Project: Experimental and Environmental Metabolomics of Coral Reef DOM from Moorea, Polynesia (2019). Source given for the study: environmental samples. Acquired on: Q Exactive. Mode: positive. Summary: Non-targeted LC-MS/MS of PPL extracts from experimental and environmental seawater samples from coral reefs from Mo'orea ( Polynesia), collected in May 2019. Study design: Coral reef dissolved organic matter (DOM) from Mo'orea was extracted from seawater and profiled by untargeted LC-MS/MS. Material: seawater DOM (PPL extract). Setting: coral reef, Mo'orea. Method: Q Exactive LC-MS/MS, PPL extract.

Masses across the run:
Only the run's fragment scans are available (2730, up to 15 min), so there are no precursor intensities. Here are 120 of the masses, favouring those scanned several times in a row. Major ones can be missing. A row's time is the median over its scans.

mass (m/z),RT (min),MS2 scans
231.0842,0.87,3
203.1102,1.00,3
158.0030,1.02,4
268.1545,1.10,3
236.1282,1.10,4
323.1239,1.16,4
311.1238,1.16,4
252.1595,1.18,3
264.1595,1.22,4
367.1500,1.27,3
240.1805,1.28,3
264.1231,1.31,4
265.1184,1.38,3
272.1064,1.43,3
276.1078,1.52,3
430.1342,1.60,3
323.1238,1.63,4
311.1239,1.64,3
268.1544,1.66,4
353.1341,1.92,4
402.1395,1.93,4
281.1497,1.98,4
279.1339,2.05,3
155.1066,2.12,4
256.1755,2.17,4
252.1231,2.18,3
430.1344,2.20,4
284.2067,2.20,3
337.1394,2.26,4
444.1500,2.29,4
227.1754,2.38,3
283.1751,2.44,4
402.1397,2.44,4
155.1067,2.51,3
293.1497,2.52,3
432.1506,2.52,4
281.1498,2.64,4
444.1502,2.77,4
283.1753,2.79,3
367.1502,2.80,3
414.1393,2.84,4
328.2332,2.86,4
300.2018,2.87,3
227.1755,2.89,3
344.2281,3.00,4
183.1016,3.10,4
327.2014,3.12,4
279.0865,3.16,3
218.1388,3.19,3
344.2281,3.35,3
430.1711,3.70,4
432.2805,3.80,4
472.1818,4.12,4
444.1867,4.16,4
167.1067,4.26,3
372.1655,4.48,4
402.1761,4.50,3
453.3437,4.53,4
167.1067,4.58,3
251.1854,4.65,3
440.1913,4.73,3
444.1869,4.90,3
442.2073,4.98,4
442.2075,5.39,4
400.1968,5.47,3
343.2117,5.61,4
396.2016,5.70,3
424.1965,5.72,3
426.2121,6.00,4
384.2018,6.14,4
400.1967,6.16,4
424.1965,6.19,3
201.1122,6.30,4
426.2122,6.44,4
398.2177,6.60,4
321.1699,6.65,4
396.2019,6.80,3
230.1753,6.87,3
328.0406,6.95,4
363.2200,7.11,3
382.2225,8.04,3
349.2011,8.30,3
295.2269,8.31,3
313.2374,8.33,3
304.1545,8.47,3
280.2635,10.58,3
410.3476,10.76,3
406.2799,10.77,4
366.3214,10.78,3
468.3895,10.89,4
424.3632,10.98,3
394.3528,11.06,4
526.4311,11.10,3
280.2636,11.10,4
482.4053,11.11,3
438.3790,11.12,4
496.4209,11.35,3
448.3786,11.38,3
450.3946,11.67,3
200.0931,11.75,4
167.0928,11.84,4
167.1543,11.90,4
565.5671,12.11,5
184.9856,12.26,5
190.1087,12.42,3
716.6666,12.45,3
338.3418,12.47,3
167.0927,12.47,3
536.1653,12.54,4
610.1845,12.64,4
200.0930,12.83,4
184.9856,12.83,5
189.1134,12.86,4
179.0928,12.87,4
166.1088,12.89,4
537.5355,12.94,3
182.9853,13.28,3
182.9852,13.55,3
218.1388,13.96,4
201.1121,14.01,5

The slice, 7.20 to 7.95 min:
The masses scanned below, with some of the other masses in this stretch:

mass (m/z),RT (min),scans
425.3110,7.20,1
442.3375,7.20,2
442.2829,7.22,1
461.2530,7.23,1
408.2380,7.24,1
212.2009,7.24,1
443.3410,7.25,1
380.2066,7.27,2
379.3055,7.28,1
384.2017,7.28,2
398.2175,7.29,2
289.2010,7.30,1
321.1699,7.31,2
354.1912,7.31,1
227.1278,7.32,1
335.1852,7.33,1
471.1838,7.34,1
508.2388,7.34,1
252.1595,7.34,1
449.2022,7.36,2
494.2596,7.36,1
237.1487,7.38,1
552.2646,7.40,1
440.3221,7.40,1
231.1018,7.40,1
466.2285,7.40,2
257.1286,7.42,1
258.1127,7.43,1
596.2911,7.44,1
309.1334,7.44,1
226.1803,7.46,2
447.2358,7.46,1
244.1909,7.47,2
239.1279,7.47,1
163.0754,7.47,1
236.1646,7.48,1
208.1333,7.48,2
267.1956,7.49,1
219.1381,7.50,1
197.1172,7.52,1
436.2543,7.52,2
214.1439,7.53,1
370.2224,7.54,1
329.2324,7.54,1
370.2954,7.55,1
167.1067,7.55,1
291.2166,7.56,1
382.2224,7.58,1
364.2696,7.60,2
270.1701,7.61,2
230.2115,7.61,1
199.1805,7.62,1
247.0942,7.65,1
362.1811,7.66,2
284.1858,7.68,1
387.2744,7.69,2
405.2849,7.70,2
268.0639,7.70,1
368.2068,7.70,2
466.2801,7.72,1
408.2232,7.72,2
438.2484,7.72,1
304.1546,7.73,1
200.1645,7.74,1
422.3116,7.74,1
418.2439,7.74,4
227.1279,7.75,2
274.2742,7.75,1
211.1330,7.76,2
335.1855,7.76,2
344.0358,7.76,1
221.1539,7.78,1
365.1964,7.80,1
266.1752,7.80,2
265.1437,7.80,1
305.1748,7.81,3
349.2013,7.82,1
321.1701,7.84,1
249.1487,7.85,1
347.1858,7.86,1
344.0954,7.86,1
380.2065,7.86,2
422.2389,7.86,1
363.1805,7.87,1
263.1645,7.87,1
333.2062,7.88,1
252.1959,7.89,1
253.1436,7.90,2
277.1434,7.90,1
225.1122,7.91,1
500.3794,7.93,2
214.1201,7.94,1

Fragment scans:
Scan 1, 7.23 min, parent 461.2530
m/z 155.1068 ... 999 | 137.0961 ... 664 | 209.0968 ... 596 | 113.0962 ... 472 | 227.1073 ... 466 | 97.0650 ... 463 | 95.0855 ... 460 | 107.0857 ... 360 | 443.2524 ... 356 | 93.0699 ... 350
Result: C26H37O7+; most likely C26H36O7 as [M+H]+. No structure assigned. (p = 0.85).
Peak formulas, by exact mass:
- 227.1073 = C15H15O2+
- 209.0968 = C15H13O+
- 155.1068 = C9H15O2+
- 137.0961 = C9H13O+
- 113.0962 = C7H13O+
- 107.0857 = C8H11+
- 97.0650 = C6H9O+
- 95.0855 = C7H11+
- 93.0699 = C7H9+

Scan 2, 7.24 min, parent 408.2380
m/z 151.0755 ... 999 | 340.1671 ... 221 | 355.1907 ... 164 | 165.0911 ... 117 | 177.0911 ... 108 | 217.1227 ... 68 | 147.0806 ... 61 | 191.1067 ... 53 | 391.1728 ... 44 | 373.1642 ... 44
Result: [M+NH4]+ of C22H30O6; best candidate, uncertain: 2,3-bis[(3,4-dimethoxyphenyl)methyl]butane-1,4-diol, COc1ccc(CC(CO)C(CO)Cc2ccc(OC)c(OC)c2)cc1OC. (p = 0.51).
Peak formulas, by exact mass:
- 355.1907 = C22H27O4+ loss of 2 H2O + NH3
- 340.1671 = C21H24O4+•
- 217.1227 = C14H17O2+
- 191.1067 = C12H15O2+
- 177.0911 = C11H13O2+
- 165.0911 = C10H13O2+
- 151.0755 = C9H11O2+
- 147.0806 = C10H11O+
Chance of each structure for C22H30O6 [M+NH4]+:
- 2,3-bis[(3,4-dimethoxyphenyl)methyl]butane-1,4-diol, COc1ccc(CC(CO)C(CO)Cc2ccc(OC)c(OC)c2)cc1OC: 0.51
- not listed: 0.49

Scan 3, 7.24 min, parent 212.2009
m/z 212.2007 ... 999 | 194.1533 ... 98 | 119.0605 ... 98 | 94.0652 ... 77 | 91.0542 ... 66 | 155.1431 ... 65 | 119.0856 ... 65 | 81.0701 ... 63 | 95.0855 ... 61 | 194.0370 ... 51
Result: Tentative composition C13H26NO+.

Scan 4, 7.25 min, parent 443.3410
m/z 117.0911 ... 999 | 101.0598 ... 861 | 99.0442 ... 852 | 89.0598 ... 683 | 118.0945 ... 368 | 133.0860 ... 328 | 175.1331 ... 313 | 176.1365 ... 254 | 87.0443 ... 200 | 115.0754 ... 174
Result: Tentatively PPG (7), CC(O)COC(C)COC(C)COC(C)COC(C)COC(C)COC(C)CO or a related isomer (C21H44O8, [M+NH4]+). What was isolated is the M+1 isotope of that ion. (p = 0.66)

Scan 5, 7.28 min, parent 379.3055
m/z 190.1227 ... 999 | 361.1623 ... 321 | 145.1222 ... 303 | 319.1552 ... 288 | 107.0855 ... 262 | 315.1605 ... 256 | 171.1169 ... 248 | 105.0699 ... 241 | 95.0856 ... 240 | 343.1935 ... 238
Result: Tentative composition C20H43O6+. The call may need more than this one scan. (p = 0.77).
Peak formulas, by exact mass:
- 171.1169 = C13H15+
- 145.1222 = C8H17O2+
- 107.0855 = C8H11+
- 105.0699 = C8H9+
- 95.0856 = C7H11+

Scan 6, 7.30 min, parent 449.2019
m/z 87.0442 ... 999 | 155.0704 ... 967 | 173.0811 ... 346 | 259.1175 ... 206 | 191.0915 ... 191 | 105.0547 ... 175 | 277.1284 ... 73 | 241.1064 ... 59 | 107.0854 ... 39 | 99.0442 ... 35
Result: Tentatively CC(O)CC(=O)OC(C)CC(=O)OC(C)CC(=O)OC(C)CC(=O)OC(C)CC(=O)O or a related isomer (C20H32O11, [M+H]+). (p = 0.51).
Peak formulas, by exact mass:
- 277.1284 = C12H21O7+
- 259.1175 = C12H19O6+
- 241.1064 = C12H17O5+
- 191.0915 = C8H15O5+
- 173.0811 = C8H13O4+
- 155.0704 = C8H11O3+
- 105.0547 = C4H9O3+
- 87.0442 = C4H7O2+
Chance of each structure for C20H32O11 [M+H]+:
- CC(O)CC(=O)OC(C)CC(=O)OC(C)CC(=O)OC(C)CC(=O)OC(C)CC(=O)O: 0.31
- not listed: 0.69

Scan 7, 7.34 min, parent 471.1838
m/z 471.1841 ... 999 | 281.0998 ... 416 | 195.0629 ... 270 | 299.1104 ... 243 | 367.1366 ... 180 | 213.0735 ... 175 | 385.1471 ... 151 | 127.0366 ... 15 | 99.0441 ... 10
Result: Appears at about the same time as scan 6, and together they fit one molecule, C20H32O11, as [M+H]+ there and [M+Na]+ here. [M+Na]+ of C20H32O11, probably CC(O)CC(=O)OC(C)CC(=O)OC(C)CC(=O)OC(C)CC(=O)OC(C)CC(=O)O. (p = 0.78).
Peak formulas, by exact mass:
- 471.1841 = C20H32NaO11+ (precursor)
- 385.1471 = C16H26NaO9+ loss of C4H6O2
- 367.1366 = C16H24NaO8+
- 299.1104 = C12H20NaO7+
- 281.0998 = C12H18NaO6+
- 213.0735 = C8H14NaO5+
- 195.0629 = C8H12NaO4+
Chance of each structure for C20H32O11 [M+Na]+:
- CC(O)CC(=O)OC(C)CC(=O)OC(C)CC(=O)OC(C)CC(=O)OC(C)CC(=O)O: 0.78
- not listed: 0.22

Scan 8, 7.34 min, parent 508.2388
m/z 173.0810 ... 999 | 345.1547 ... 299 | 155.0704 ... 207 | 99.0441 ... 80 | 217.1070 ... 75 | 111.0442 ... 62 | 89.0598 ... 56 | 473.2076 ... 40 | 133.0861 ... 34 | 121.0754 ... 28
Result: C22H38NO12+; most likely C22H34O12 as [M+NH4]+. No structure assigned. (p = 0.87).
Peak formulas, by exact mass:
- 345.1547 = C16H25O8+
- 217.1070 = C10H17O5+
- 173.0810 = C8H13O4+
- 155.0704 = C8H11O3+
- 111.0442 = C6H7O2+
- 99.0441 = C5H7O2+
- 89.0598 = C4H9O2+
Chance of each structure for C22H34O12 [M+NH4]+:
- O=C(O)CCCCC(=O)OCCOC(=O)CCCCC(=O)OCCOC(=O)CCCCC(=O)O (in silico): 0.19
- bis[2-[2-(4-oxobutanoyloxy)ethoxy]ethyl] hexanedioate, O=CCCC(=O)OCCOCCOC(=O)CCCCC(=O)OCCOCCOC(=O)CCC=O: 0.03
- not listed: 0.78

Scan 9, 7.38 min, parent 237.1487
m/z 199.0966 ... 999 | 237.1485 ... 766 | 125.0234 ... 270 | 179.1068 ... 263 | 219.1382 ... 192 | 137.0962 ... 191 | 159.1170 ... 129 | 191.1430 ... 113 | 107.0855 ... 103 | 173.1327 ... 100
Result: Composition C14H21O3+; not identified further. (p = 1.00).
Peak formulas, by exact mass:
- 237.1485 = C14H21O3+ (precursor)
- 219.1382 = C14H19O2+ loss of H2O
- 191.1430 = C13H19O+ loss of CH2O2
- 179.1068 = C11H15O2+ loss of C3H6O
- 173.1327 = C13H17+ loss of CH2O2 + H2O
- 159.1170 = C12H15+ loss of C2H6O3
- 137.0962 = C9H13O+
- 125.0234 = C6H5O3+
- 107.0855 = C8H11+

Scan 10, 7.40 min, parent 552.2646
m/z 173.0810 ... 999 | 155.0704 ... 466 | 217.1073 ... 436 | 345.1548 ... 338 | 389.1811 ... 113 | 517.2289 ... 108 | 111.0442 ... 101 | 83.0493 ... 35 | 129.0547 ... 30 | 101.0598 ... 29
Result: C24H42NO13+; most likely C24H38O13 as [M+NH4]+. No structure assigned. (p = 0.98). Class: Carboxylic acids and derivatives.
Peak formulas, by exact mass:
- 517.2289 = C24H37O12+ loss of H2O + NH3
- 389.1811 = C18H29O9+
- 345.1548 = C16H25O8+
- 217.1073 = C10H17O5+
- 173.0810 = C8H13O4+
- 155.0704 = C8H11O3+
- 111.0442 = C6H7O2+
Chance of each structure for C24H38O13 [M+NH4]+:
- O=C(O)CCCCC(=O)OCCOC(=O)CCCCC(=O)OCCOC(=O)CCCCC(=O)OCCO (in silico): 0.08
- O=C(O)CCCCC(=O)OCCOCCOC(=O)CCCCC(=O)OCCOC(=O)CCCCC(=O)O (in silico): 0.03
- not listed: 0.89

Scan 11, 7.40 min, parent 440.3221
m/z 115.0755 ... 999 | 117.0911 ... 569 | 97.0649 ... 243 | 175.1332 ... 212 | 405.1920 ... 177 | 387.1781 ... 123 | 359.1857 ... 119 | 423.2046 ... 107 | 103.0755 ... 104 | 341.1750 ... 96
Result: C21H46NO8+; most likely C21H42O8 as [M+NH4]+. No structure assigned. (p = 0.95).
Peak formulas, by exact mass:
- 175.1332 = C9H19O3+
- 117.0911 = C6H13O2+
- 115.0755 = C6H11O2+
- 103.0755 = C5H11O2+
- 97.0649 = C6H9O+

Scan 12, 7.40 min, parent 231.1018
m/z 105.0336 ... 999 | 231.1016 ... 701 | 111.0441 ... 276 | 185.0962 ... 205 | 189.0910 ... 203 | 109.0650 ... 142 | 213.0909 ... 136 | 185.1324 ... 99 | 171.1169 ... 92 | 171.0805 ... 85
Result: Composition C14H15O3+; not identified further. (p = 1.00).
Peak formulas, by exact mass:
- 231.1016 = C14H15O3+ (precursor)
- 213.0909 = C14H13O2+ loss of H2O
- 189.0910 = C12H13O2+ loss of C2H2O
- 185.0962 = C13H13O+ loss of CH2O2
- 171.0805 = C12H11O+ loss of C2H4O2
- 111.0441 = C6H7O2+
- 109.0650 = C7H9O+
- 105.0336 = C7H5O+

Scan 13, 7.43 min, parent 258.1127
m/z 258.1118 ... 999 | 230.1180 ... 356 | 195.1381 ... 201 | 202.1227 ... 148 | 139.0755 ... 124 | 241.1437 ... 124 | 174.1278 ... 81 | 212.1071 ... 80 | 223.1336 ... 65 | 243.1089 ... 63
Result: Tentative composition C15H16NO3+. (p = 0.69).
Peak formulas, by exact mass:
- 258.1118 = C15H16NO3+ (precursor)
- 230.1180 = C14H16NO2+ loss of CO
- 212.1071 = C14H14NO+ loss of CH2O2
- 202.1227 = C13H16NO+ loss of C2O2
- 174.1278 = C12H16N+ loss of C3O3
- 139.0755 = C8H11O2+

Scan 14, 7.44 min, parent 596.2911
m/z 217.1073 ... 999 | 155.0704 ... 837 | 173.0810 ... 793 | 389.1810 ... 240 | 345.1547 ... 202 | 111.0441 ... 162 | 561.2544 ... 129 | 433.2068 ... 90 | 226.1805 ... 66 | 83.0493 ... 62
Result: C26H46NO14+; most likely C26H42O14 as [M+NH4]+. No structure assigned. (p = 0.90).
Peak formulas, by exact mass:
- 561.2544 = C26H41O13+ loss of H2O + NH3
- 433.2068 = C20H33O10+
- 389.1810 = C18H29O9+
- 345.1547 = C16H25O8+
- 226.1805 = C13H24NO2+
- 217.1073 = C10H17O5+
- 173.0810 = C8H13O4+
- 155.0704 = C8H11O3+
- 111.0441 = C6H7O2+
- 83.0493 = C5H7O+
Chance of each structure for C26H42O14 [M+NH4]+:
- O=C(O)CCCCC(=O)OCCOCCOC(=O)CCCCC(=O)OCCOCCOC(=O)CCCCC(=O)O (in silico): 0.19
- not listed: 0.81

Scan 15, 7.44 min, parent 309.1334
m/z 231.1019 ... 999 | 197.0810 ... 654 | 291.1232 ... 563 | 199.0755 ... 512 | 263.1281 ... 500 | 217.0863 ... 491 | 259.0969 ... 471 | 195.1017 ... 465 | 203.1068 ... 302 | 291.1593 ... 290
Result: C16H21O6+; most likely C16H20O6 as [M+H]+. No structure assigned. (p = 0.81).
Peak formulas, by exact mass:
- 291.1232 = C16H19O5+ loss of H2O
- 263.1281 = C15H19O4+ loss of CH2O2
- 259.0969 = C15H15O4+
- 231.1019 = C14H15O3+ loss of C2H6O3
- 217.0863 = C13H13O3+ loss of C3H8O3
- 203.1068 = C13H15O2+
- 199.0755 = C13H11O2+
- 197.0810 = C10H13O4+
- 195.1017 = C11H15O3+
Chance of each structure for C16H20O6 [M+H]+:
- COC1=C(OC)C(=O)C(CC=C(C)CCC(=O)O)=C(C)C1=O: 0.10
- COC1=C(OC)C(=O)C(CCC2(C)CCC(=O)O2)=C(C)C1=O: 0.07
- COCC12C(=O)C(OC)=CC(=O)C1CC=C(C)C2CC(=O)O: 0.05
- not listed: 0.78

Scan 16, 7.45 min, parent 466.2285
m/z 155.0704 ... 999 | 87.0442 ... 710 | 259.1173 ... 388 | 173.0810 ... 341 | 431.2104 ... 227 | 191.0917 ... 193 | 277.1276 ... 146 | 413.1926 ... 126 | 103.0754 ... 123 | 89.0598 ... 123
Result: Appears at about the same time as scan 7, and together they fit one molecule, C20H32O11, as [M+Na]+ there and [M+NH4]+ here. Tentatively CC(O)CC(=O)OC(C)CC(=O)OC(C)CC(=O)OC(C)CC(=O)OC(C)CC(=O)O or a related isomer (C20H32O11, [M+NH4]+). (p = 0.51).
Peak formulas, by exact mass:
- 277.1276 = C12H21O7+
- 259.1173 = C12H19O6+
- 191.0917 = C8H15O5+
- 173.0810 = C8H13O4+
- 155.0704 = C8H11O3+
- 103.0754 = C5H11O2+
- 89.0598 = C4H9O2+
- 87.0442 = C4H7O2+
Chance of each structure for C20H32O11 [M+NH4]+:
- CC(O)CC(=O)OC(C)CC(=O)OC(C)CC(=O)OC(C)CC(=O)OC(C)CC(=O)O: 0.29
- not listed: 0.71

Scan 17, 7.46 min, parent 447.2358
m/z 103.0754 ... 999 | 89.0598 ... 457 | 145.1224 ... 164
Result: C23H36NaO7+; most likely C23H36O7 as [M+Na]+. No structure assigned. This ion alone may not settle the call. (p = 0.83).
Peak formulas, by exact mass:
- 145.1224 = C8H17O2+
- 103.0754 = C5H11O2+
- 89.0598 = C4H9O2+

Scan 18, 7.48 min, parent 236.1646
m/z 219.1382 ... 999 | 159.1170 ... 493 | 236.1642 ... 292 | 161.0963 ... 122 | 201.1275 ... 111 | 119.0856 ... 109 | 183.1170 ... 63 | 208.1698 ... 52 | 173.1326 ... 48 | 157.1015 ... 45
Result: C14H22NO2+; most likely C14H18O2 as [M+NH4]+. No structure assigned. (p = 0.90).
Peak formulas, by exact mass:
- 236.1642 = C14H22NO2+ (precursor)
- 219.1382 = C14H19O2+ loss of NH3
- 208.1698 = C13H22NO+ loss of CO
- 201.1275 = C14H17O+ loss of H2O + NH3
- 183.1170 = C14H15+ loss of 2 H2O + NH3
- 173.1326 = C13H17+ loss of CH5NO2
- 161.0963 = C11H13O+ loss of C3H9NO
- 159.1170 = C12H15+ loss of C2H7NO2
- 157.1015 = C12H13+
- 119.0856 = C9H11+

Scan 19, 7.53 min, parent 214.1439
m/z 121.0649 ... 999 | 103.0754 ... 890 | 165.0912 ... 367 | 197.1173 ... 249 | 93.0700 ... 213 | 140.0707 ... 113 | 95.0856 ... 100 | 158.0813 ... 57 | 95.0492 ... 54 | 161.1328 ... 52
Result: Composition C11H20NO3+; not identified further. (p = 1.00). Class: Phenol ethers.
Peak formulas, by exact mass:
- 197.1173 = C11H17O3+ loss of NH3
- 165.0912 = C10H13O2+
- 158.0813 = C7H12NO3+ loss of C4H8
- 121.0649 = C8H9O+
- 103.0754 = C5H11O2+
- 95.0856 = C7H11+
- 95.0492 = C6H7O+
- 93.0700 = C7H9+

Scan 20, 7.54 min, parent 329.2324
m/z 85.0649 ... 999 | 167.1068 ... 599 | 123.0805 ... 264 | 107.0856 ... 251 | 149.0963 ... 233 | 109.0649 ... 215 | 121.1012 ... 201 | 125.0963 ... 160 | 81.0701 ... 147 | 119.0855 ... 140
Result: Probably FA 18:2;O3, C18H32O5, as [M+H]+. (p = 0.76).
Peak formulas, by exact mass:
- 167.1068 = C10H15O2+
- 149.0963 = C10H13O+
- 125.0963 = C8H13O+
- 123.0805 = C8H11O+
- 121.1012 = C9H13+
- 119.0855 = C9H11+
- 109.0649 = C7H9O+
- 107.0856 = C8H11+
- 85.0649 = C5H9O+
- 81.0701 = C6H9+

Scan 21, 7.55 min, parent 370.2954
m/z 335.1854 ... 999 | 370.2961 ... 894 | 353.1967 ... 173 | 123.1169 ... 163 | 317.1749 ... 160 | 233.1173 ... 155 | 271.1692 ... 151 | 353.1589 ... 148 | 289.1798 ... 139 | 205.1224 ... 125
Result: Tentative composition C21H40NO4+. Some main peaks are unassigned, so the spectrum may be mixed.

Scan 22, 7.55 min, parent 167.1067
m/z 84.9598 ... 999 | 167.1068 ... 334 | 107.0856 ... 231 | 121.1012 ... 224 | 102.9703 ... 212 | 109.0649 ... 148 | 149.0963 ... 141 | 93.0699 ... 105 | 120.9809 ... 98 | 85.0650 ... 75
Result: Composition C10H15O2+; not identified further. May be an in-source fragment.

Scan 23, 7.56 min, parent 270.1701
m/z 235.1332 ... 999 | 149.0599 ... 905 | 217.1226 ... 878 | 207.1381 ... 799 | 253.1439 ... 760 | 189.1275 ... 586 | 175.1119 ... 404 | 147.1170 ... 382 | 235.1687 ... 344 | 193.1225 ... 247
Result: Composition C14H24NO4+; not identified further. (p = 1.00).
Peak formulas, by exact mass:
- 253.1439 = C14H21O4+ loss of NH3
- 235.1332 = C14H19O3+ loss of H2O + NH3
- 217.1226 = C14H17O2+ loss of 2 H2O + NH3
- 207.1381 = C13H19O2+ loss of CH5NO2
- 193.1225 = C12H17O2+ loss of C2H7NO2
- 189.1275 = C13H17O+
- 175.1119 = C12H15O+
- 147.1170 = C11H15+

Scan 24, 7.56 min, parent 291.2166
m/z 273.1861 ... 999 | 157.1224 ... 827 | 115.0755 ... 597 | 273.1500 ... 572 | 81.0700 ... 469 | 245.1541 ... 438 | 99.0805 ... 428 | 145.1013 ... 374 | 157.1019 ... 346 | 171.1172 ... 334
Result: Tentative composition C15H31O5+. A better scan would help confirm this. (p = 0.74).
Peak formulas, by exact mass:
- 157.1224 = C9H17O2+
- 157.1019 = C12H13+
- 145.1013 = C11H13+
- 115.0755 = C6H11O2+
- 99.0805 = C6H11O+
- 81.0700 = C6H9+

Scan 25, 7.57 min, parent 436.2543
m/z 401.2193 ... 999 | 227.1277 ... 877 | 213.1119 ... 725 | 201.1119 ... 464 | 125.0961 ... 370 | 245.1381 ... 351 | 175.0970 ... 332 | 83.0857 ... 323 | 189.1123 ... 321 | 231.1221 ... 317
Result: Composition C20H38NO9+; not identified further. (p = 1.00). Class: Glycerolipids.
Peak formulas, by exact mass:
- 245.1381 = C12H21O5+
- 231.1221 = C11H19O5+
- 227.1277 = C12H19O4+
- 213.1119 = C11H17O4+
- 201.1119 = C10H17O4+
- 189.1123 = C9H17O4+
- 175.0970 = C8H15O4+
- 125.0961 = C8H13O+
- 83.0857 = C6H11+

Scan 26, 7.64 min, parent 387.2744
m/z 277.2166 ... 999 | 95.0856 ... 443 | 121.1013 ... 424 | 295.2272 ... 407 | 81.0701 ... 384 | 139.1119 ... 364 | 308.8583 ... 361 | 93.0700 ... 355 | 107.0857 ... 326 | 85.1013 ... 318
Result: Composition C21H39O6+; not identified further. (p = 0.97).
Peak formulas, by exact mass:
- 295.2272 = C18H31O3+ loss of C3H8O3
- 277.2166 = C18H29O2+
- 139.1119 = C9H15O+
- 121.1013 = C9H13+
- 107.0857 = C8H11+
- 95.0856 = C7H11+
- 93.0700 = C7H9+
- 85.1013 = C6H13+
- 81.0701 = C6H9+

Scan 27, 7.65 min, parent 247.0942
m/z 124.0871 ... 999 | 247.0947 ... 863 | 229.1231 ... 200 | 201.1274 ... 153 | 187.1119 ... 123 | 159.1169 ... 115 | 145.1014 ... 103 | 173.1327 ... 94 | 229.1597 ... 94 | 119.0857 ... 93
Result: C12H16NaO4+; most likely C12H16O4 as [M+Na]+. No structure assigned.

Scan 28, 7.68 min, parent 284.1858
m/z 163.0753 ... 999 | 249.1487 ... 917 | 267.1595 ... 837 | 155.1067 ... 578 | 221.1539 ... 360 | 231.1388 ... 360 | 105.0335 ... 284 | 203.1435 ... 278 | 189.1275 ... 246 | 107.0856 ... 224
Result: C15H26NO4+; most likely C15H22O4 as [M+NH4]+. No structure assigned. (p = 0.93).
Peak formulas, by exact mass:
- 267.1595 = C15H23O4+ loss of NH3
- 249.1487 = C15H21O3+ loss of H2O + NH3
- 231.1388 = C15H19O2+ loss of 2 H2O + NH3
- 221.1539 = C14H21O2+ loss of CH5NO2
- 203.1435 = C14H19O+
- 189.1275 = C13H17O+
- 155.1067 = C9H15O2+
- 107.0856 = C8H11+
- 105.0335 = C7H5O+

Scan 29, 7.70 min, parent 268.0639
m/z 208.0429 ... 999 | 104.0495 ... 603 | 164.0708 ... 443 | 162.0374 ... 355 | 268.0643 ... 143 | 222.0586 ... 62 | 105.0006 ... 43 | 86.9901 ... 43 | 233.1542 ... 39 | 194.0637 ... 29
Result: C12H14NO4S+; most likely C12H13NO4S as [M+H]+. No structure assigned. (p = 0.98). Class: Carboxylic acids and derivatives.
Peak formulas, by exact mass:
- 268.0643 = C12H14NO4S+ (precursor)
- 222.0586 = C11H12NO2S+ loss of CH2O2
- 208.0429 = C10H10NO2S+ loss of C2H4O2
- 164.0708 = C9H10NO2+
- 162.0374 = C9H8NS+
- 105.0006 = C3H5O2S+
- 104.0495 = C7H6N+
- 86.9901 = C3H3OS+
Chance of each structure for C12H13NO4S [M+H]+:
- COC(=O)C1(c2ccccc2)NC(C(=O)O)CS1 (in silico): 0.19
- not listed: 0.81

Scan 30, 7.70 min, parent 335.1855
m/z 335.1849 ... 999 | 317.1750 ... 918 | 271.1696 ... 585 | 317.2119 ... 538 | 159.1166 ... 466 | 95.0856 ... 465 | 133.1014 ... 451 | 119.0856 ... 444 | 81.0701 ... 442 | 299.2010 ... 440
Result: Composition C19H27O5+; not identified further. (p = 1.00).
Peak formulas, by exact mass:
- 335.1849 = C19H27O5+ (precursor)
- 317.1750 = C19H25O4+ loss of H2O
- 271.1696 = C18H23O2+ loss of CH2O2 + H2O
- 159.1166 = C12H15+
- 133.1014 = C10H13+
- 119.0856 = C9H11+
- 95.0856 = C7H11+
- 81.0701 = C6H9+

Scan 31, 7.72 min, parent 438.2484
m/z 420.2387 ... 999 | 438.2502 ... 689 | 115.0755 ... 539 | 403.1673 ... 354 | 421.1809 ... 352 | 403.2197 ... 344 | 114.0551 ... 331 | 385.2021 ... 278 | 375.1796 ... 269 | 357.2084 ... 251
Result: Composition C23H36NO7+; not identified further. (p = 0.96).
Peak formulas, by exact mass:
- 438.2502 = C23H36NO7+ (precursor)
- 420.2387 = C23H34NO6+ loss of H2O
- 385.2021 = C23H29O5+ loss of 2 H2O + NH3
- 375.1796 = C21H27O6+
- 115.0755 = C6H11O2+

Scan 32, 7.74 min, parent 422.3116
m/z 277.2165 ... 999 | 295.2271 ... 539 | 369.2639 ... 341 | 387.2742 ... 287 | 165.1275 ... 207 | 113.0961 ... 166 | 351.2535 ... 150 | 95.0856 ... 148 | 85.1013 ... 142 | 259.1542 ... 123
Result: A weak lead: MG 18:1;O3, C21H40O7, [M+NH4]+. (p = 0.51).
Peak formulas, by exact mass:
- 387.2742 = C21H39O6+ loss of H2O + NH3
- 369.2639 = C21H37O5+ loss of 2 H2O + NH3
- 351.2535 = C21H35O4+
- 295.2271 = C18H31O3+
- 277.2165 = C18H29O2+
- 165.1275 = C11H17O+
- 113.0961 = C7H13O+
- 95.0856 = C7H11+
- 85.1013 = C6H13+

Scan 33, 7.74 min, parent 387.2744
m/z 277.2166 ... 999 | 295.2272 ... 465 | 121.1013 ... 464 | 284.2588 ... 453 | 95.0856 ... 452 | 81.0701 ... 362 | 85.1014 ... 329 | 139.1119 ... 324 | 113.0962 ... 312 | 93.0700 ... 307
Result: Elutes with scan 32, and the two masses fit one molecule, C21H40O7, as [M+NH4]+ there and [M+H-H2O]+ here. So this ion is probably C21H39O6+.
Peak formulas, by exact mass:
- 295.2272 = C18H31O3+ loss of C3H8O3
- 277.2166 = C18H29O2+
- 139.1119 = C9H15O+
- 121.1013 = C9H13+
- 113.0962 = C7H13O+
- 95.0856 = C7H11+
- 93.0700 = C7H9+
- 85.1014 = C6H13+
- 81.0701 = C6H9+

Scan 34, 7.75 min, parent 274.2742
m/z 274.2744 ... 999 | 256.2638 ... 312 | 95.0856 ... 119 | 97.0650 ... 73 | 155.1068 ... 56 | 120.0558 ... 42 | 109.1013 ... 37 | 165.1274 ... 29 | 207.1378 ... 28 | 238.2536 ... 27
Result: C16H36NO2+; most likely C16H35NO2 as [M+H]+. No structure assigned. (p = 0.80).
Peak formulas, by exact mass:
- 274.2744 = C16H36NO2+ (precursor)
- 256.2638 = C16H34NO+ loss of H2O
- 238.2536 = C16H32N+ loss of 2 H2O
- 109.1013 = C8H13+
- 97.0650 = C6H9O+
- 95.0856 = C7H11+

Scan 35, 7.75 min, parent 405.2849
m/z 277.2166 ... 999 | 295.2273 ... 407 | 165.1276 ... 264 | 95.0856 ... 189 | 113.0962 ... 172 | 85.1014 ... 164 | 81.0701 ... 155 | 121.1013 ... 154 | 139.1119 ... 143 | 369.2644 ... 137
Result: Appears at about the same time as scan 32, and together they fit one molecule, C21H40O7, as [M+NH4]+ there and [M+H]+ here. A weak lead: MG 18:1;O3, C21H40O7, [M+H]+. (p = 0.53).
Peak formulas, by exact mass:
- 369.2644 = C21H37O5+ loss of 2 H2O
- 295.2273 = C18H31O3+
- 277.2166 = C18H29O2+
- 165.1276 = C11H17O+
- 139.1119 = C9H15O+
- 121.1013 = C9H13+
- 113.0962 = C7H13O+
- 95.0856 = C7H11+
- 85.1014 = C6H13+
- 81.0701 = C6H9+

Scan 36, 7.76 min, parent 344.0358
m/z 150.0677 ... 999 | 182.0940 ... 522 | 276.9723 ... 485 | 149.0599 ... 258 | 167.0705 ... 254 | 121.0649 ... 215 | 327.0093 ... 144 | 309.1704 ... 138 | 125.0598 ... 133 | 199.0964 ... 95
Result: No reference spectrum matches. Candidate ion formulas, none certain: C14H15ClNO5S+ 0.22. Losses from the precursor: NH3 to 327.0093. Small ions: 125.0598 C7H9O2+, 121.0649 C8H9O+.

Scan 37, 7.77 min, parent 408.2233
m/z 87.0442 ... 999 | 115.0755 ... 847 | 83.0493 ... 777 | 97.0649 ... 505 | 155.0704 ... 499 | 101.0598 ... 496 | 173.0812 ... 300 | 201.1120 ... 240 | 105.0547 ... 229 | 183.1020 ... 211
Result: C18H34NO9+; most likely C18H30O9 as [M+NH4]+. No structure assigned. (p = 1.00).
Peak formulas, by exact mass:
- 201.1120 = C10H17O4+
- 183.1020 = C10H15O3+
- 173.0812 = C8H13O4+
- 155.0704 = C8H11O3+
- 115.0755 = C6H11O2+
- 105.0547 = C4H9O3+
- 101.0598 = C5H9O2+
- 97.0649 = C6H9O+
- 87.0442 = C4H7O2+
- 83.0493 = C5H7O+

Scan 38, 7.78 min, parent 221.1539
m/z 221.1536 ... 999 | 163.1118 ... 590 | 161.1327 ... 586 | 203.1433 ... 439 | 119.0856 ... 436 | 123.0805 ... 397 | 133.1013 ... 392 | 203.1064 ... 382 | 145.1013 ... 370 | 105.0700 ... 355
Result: Composition C14H21O2+; not identified further. (p = 1.00).
Peak formulas, by exact mass:
- 221.1536 = C14H21O2+ (precursor)
- 203.1433 = C14H19O+ loss of H2O
- 163.1118 = C11H15O+ loss of C3H6O
- 161.1327 = C12H17+ loss of C2H4O2
- 145.1013 = C11H13+ loss of C3H8O2
- 133.1013 = C10H13+ loss of C4H8O2
- 123.0805 = C8H11O+ loss of C6H10O
- 119.0856 = C9H11+
- 105.0700 = C8H9+

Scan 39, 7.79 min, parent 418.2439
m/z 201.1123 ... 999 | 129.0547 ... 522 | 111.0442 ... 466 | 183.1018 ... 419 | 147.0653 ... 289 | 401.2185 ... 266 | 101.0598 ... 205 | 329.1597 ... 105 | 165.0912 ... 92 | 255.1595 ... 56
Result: Composition C20H36NO8+; not identified further. (p = 1.00).
Peak formulas, by exact mass:
- 401.2185 = C20H33O8+ loss of NH3
- 329.1597 = C16H25O7+ loss of C4H11NO
- 255.1595 = C14H23O4+
- 201.1123 = C10H17O4+
- 183.1018 = C10H15O3+
- 165.0912 = C10H13O2+
- 147.0653 = C6H11O4+
- 129.0547 = C6H9O3+
- 111.0442 = C6H7O2+
- 101.0598 = C5H9O2+

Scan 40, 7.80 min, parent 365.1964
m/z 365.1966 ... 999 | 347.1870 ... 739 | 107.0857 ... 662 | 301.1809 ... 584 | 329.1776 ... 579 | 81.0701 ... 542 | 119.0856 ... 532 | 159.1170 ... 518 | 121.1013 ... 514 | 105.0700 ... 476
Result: C20H29O6+; most likely C20H28O6 as [M+H]+. No structure assigned. (p = 0.86).
Peak formulas, by exact mass:
- 365.1966 = C20H29O6+ (precursor)
- 301.1809 = C19H25O3+ loss of CH2O2 + H2O
- 159.1170 = C12H15+
- 121.1013 = C9H13+
- 119.0856 = C9H11+
- 107.0857 = C8H11+
- 105.0700 = C8H9+
- 81.0701 = C6H9+

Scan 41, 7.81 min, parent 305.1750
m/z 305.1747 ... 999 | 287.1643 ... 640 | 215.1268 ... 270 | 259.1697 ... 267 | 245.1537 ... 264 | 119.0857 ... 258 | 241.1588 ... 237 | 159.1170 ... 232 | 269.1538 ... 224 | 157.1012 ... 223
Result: Composition C18H25O4+; not identified further. (p = 1.00).
Peak formulas, by exact mass:
- 305.1747 = C18H25O4+ (precursor)
- 287.1643 = C18H23O3+ loss of H2O
- 269.1538 = C18H21O2+ loss of 2 H2O
- 259.1697 = C17H23O2+ loss of CH2O2
- 245.1537 = C16H21O2+ loss of C2H4O2
- 241.1588 = C17H21O+ loss of CH2O2 + H2O
- 159.1170 = C12H15+
- 157.1012 = C12H13+
- 119.0857 = C9H11+
Chance of each structure for C18H24O4 [M+H]+:
- C=C1CCC(C2CC(=O)OC2=O)C(=O)CCC2C1CC2(C)C: 0.07
- CC1=CC(=O)C(C)(CCC(=O)O)C2C3CC4CC12CC4(C)O3: 0.04
- not listed: 0.89

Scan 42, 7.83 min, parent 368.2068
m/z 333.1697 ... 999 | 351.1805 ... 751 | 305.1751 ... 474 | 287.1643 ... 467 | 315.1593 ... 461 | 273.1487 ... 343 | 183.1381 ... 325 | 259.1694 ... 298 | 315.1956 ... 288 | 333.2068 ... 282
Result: Composition C19H30NO6+; not identified further. (p = 1.00).
Peak formulas, by exact mass:
- 351.1805 = C19H27O6+ loss of NH3
- 333.1697 = C19H25O5+ loss of H2O + NH3
- 315.1593 = C19H23O4+ loss of 2 H2O + NH3
- 305.1751 = C18H25O4+ loss of CH5NO2
- 287.1643 = C18H23O3+
- 273.1487 = C17H21O3+
- 259.1694 = C17H23O2+
- 183.1381 = C11H19O2+

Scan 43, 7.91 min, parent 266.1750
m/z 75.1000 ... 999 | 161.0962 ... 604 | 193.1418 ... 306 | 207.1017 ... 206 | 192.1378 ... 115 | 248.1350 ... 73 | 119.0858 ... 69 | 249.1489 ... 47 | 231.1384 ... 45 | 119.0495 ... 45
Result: C15H24NO3+; most likely C15H20O3 as [M+NH4]+. No structure assigned. Some main peaks are unassigned, so the spectrum may be mixed.

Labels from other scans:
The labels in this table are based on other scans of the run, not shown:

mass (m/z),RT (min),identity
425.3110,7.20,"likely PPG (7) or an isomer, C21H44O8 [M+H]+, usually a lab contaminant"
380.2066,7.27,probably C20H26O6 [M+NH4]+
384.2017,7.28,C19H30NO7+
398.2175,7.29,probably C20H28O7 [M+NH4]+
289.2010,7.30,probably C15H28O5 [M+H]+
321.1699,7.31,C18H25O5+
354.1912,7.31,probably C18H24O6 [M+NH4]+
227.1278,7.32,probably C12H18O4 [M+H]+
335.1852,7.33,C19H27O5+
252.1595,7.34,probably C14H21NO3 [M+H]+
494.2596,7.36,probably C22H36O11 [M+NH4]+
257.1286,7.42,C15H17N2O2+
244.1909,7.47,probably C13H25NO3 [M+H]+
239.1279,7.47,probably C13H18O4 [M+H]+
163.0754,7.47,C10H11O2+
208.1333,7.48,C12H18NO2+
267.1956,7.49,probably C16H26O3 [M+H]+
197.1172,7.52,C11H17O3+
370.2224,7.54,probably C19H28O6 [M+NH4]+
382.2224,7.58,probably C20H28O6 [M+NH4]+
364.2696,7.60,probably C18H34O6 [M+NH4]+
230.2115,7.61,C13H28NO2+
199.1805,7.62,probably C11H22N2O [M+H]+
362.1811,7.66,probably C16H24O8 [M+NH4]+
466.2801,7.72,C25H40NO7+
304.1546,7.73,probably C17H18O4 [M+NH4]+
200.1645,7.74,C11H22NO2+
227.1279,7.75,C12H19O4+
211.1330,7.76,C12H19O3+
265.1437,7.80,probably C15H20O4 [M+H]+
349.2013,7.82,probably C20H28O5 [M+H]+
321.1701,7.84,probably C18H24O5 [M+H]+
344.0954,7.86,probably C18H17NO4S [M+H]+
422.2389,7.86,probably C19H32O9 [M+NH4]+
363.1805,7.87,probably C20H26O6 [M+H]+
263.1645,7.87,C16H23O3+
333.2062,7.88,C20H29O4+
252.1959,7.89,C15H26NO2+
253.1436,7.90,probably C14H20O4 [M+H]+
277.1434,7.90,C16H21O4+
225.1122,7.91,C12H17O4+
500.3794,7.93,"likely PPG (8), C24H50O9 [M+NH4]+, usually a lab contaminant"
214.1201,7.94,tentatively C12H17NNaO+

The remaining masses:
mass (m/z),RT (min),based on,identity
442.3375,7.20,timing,"probably [M+NH4]+ of the molecule that gives 425.3110 (likely PPG (7) or an isomer), usually a lab contaminant"
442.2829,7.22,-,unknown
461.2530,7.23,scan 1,probably C26H36O7 [M+H]+
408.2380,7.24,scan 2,"tentatively 2,3-bis[(3,4-dimethoxyphenyl)methyl]butane-1,4-diol, C22H30O6 [M+NH4]+"
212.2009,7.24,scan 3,tentatively C13H26NO+
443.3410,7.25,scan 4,perhaps an isotope peak of C21H48NO8+
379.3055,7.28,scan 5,tentatively C20H43O6+
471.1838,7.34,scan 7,"likely CC(O)CC(=O)OC(C)CC(=O)OC(C)CC(=O)OC(C)CC(=O)OC(C)CC(=O)O, C20H32O11 [M+Na]+"
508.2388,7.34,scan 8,probably C22H34O12 [M+NH4]+
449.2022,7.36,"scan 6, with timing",probably [M+H]+ of the molecule that gives 471.1838 (C20H32O11)
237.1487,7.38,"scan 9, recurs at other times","C14H21O3+ (perhaps background, or a peak's tail)"
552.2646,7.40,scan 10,probably C24H38O13 [M+NH4]+
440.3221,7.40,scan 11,probably C21H42O8 [M+NH4]+
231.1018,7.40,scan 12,C14H15O3+
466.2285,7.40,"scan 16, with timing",probably [M+NH4]+ of the molecule that gives 471.1838 (C20H32O11)
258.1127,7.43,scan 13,tentatively C15H16NO3+
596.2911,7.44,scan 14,probably C26H42O14 [M+NH4]+
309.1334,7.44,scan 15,probably C16H20O6 [M+H]+
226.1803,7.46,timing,probably [M+H-H2O]+ of the molecule that gives 244.1909 (C13H25NO3)
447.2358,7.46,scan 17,probably C23H36O7 [M+Na]+
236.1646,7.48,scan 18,probably C14H18O2 [M+NH4]+
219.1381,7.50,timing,probably [M+H]+ of the molecule that gives 236.1646 (C14H18O2)
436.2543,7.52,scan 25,C20H38NO9+
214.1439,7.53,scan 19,C11H20NO3+
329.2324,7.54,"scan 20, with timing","likely FA 18:2;O3, C18H32O5 [M+H]+, though it may just be [M+H-H2O]+ of the molecule that gives 364.2696 (C18H34O6)"
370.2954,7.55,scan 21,tentatively C21H40NO4+ (the spectrum may be mixed)
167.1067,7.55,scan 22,probably C10H15O2+
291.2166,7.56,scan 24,tentatively C15H31O5+
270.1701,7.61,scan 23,C14H24NO4+
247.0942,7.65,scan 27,probably C12H16O4 [M+Na]+
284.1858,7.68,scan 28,probably C15H22O4 [M+NH4]+
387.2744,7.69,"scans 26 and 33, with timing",probably [M+H-H2O]+ of the molecule that gives 405.2849 (tentatively MG 18:1;O3)
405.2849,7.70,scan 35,"tentatively MG 18:1;O3, C21H40O7 [M+H]+"
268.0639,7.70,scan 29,probably C12H13NO4S [M+H]+
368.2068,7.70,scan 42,C19H30NO6+
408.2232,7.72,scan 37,probably C18H30O9 [M+NH4]+
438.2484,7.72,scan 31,C23H36NO7+
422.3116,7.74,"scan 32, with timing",probably [M+NH4]+ of the molecule that gives 405.2849 (tentatively MG 18:1;O3)
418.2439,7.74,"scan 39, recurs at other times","C20H36NO8+ (perhaps background, or a peak's tail)"
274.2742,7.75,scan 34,probably C16H35NO2 [M+H]+
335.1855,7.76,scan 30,C19H27O5+
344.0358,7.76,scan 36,unknown
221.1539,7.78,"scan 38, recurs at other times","C14H21O2+ (perhaps background, or a peak's tail)"
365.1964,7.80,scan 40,probably C20H28O6 [M+H]+
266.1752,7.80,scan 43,probably C15H20O3 [M+NH4]+ (the spectrum may be mixed)
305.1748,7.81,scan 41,C18H25O4+
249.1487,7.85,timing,probably [M+H]+ of the molecule that gives 266.1752 (C15H20O3)
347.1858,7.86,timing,probably [M+H-H2O]+ of the molecule that gives 365.1964 (C20H28O6)
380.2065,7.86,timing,probably [M+NH4]+ of the molecule that gives 363.1805 (C20H26O6)

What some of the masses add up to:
- At 7.20 min, 2 masses probably come from one molecule, likely PPG (7) or an isomer (C21H44O8), usually a lab contaminant: 425.3110 [M+H]+ and 442.3375 [M+NH4]+.
- At 7.34 min, 3 masses probably come from one molecule, likely CC(O)CC(=O)OC(C)CC(=O)OC(C)CC(=O)OC(C)CC(=O)OC(C)CC(=O)O (C20H32O11): 471.1838 [M+Na]+, 449.2022 [M+H]+ and 466.2285 [M+NH4]+.
- At 7.47 min, 2 masses probably come from one molecule, C13H25NO3: 244.1909 [M+H]+ and 226.1803 [M+H-H2O]+.
- At 7.48 min, 2 masses probably come from one molecule, C14H18O2: 236.1646 [M+NH4]+ and 219.1381 [M+H]+.
- At 7.70 min, 3 masses probably come from one molecule, tentatively MG 18:1;O3 (C21H40O7): 405.2849 [M+H]+, 422.3116 [M+NH4]+ and 387.2744 [M+H-H2O]+.
- At 7.80 min, 2 masses probably come from one molecule, C20H28O6: 365.1964 [M+H]+ and 347.1858 [M+H-H2O]+.
- At 7.80 min, 2 masses probably come from one molecule, C15H20O3: 266.1752 [M+NH4]+ and 249.1487 [M+H]+.
- At 7.87 min, 2 masses probably come from one molecule, C20H26O6: 363.1805 [M+H]+ and 380.2065 [M+NH4]+.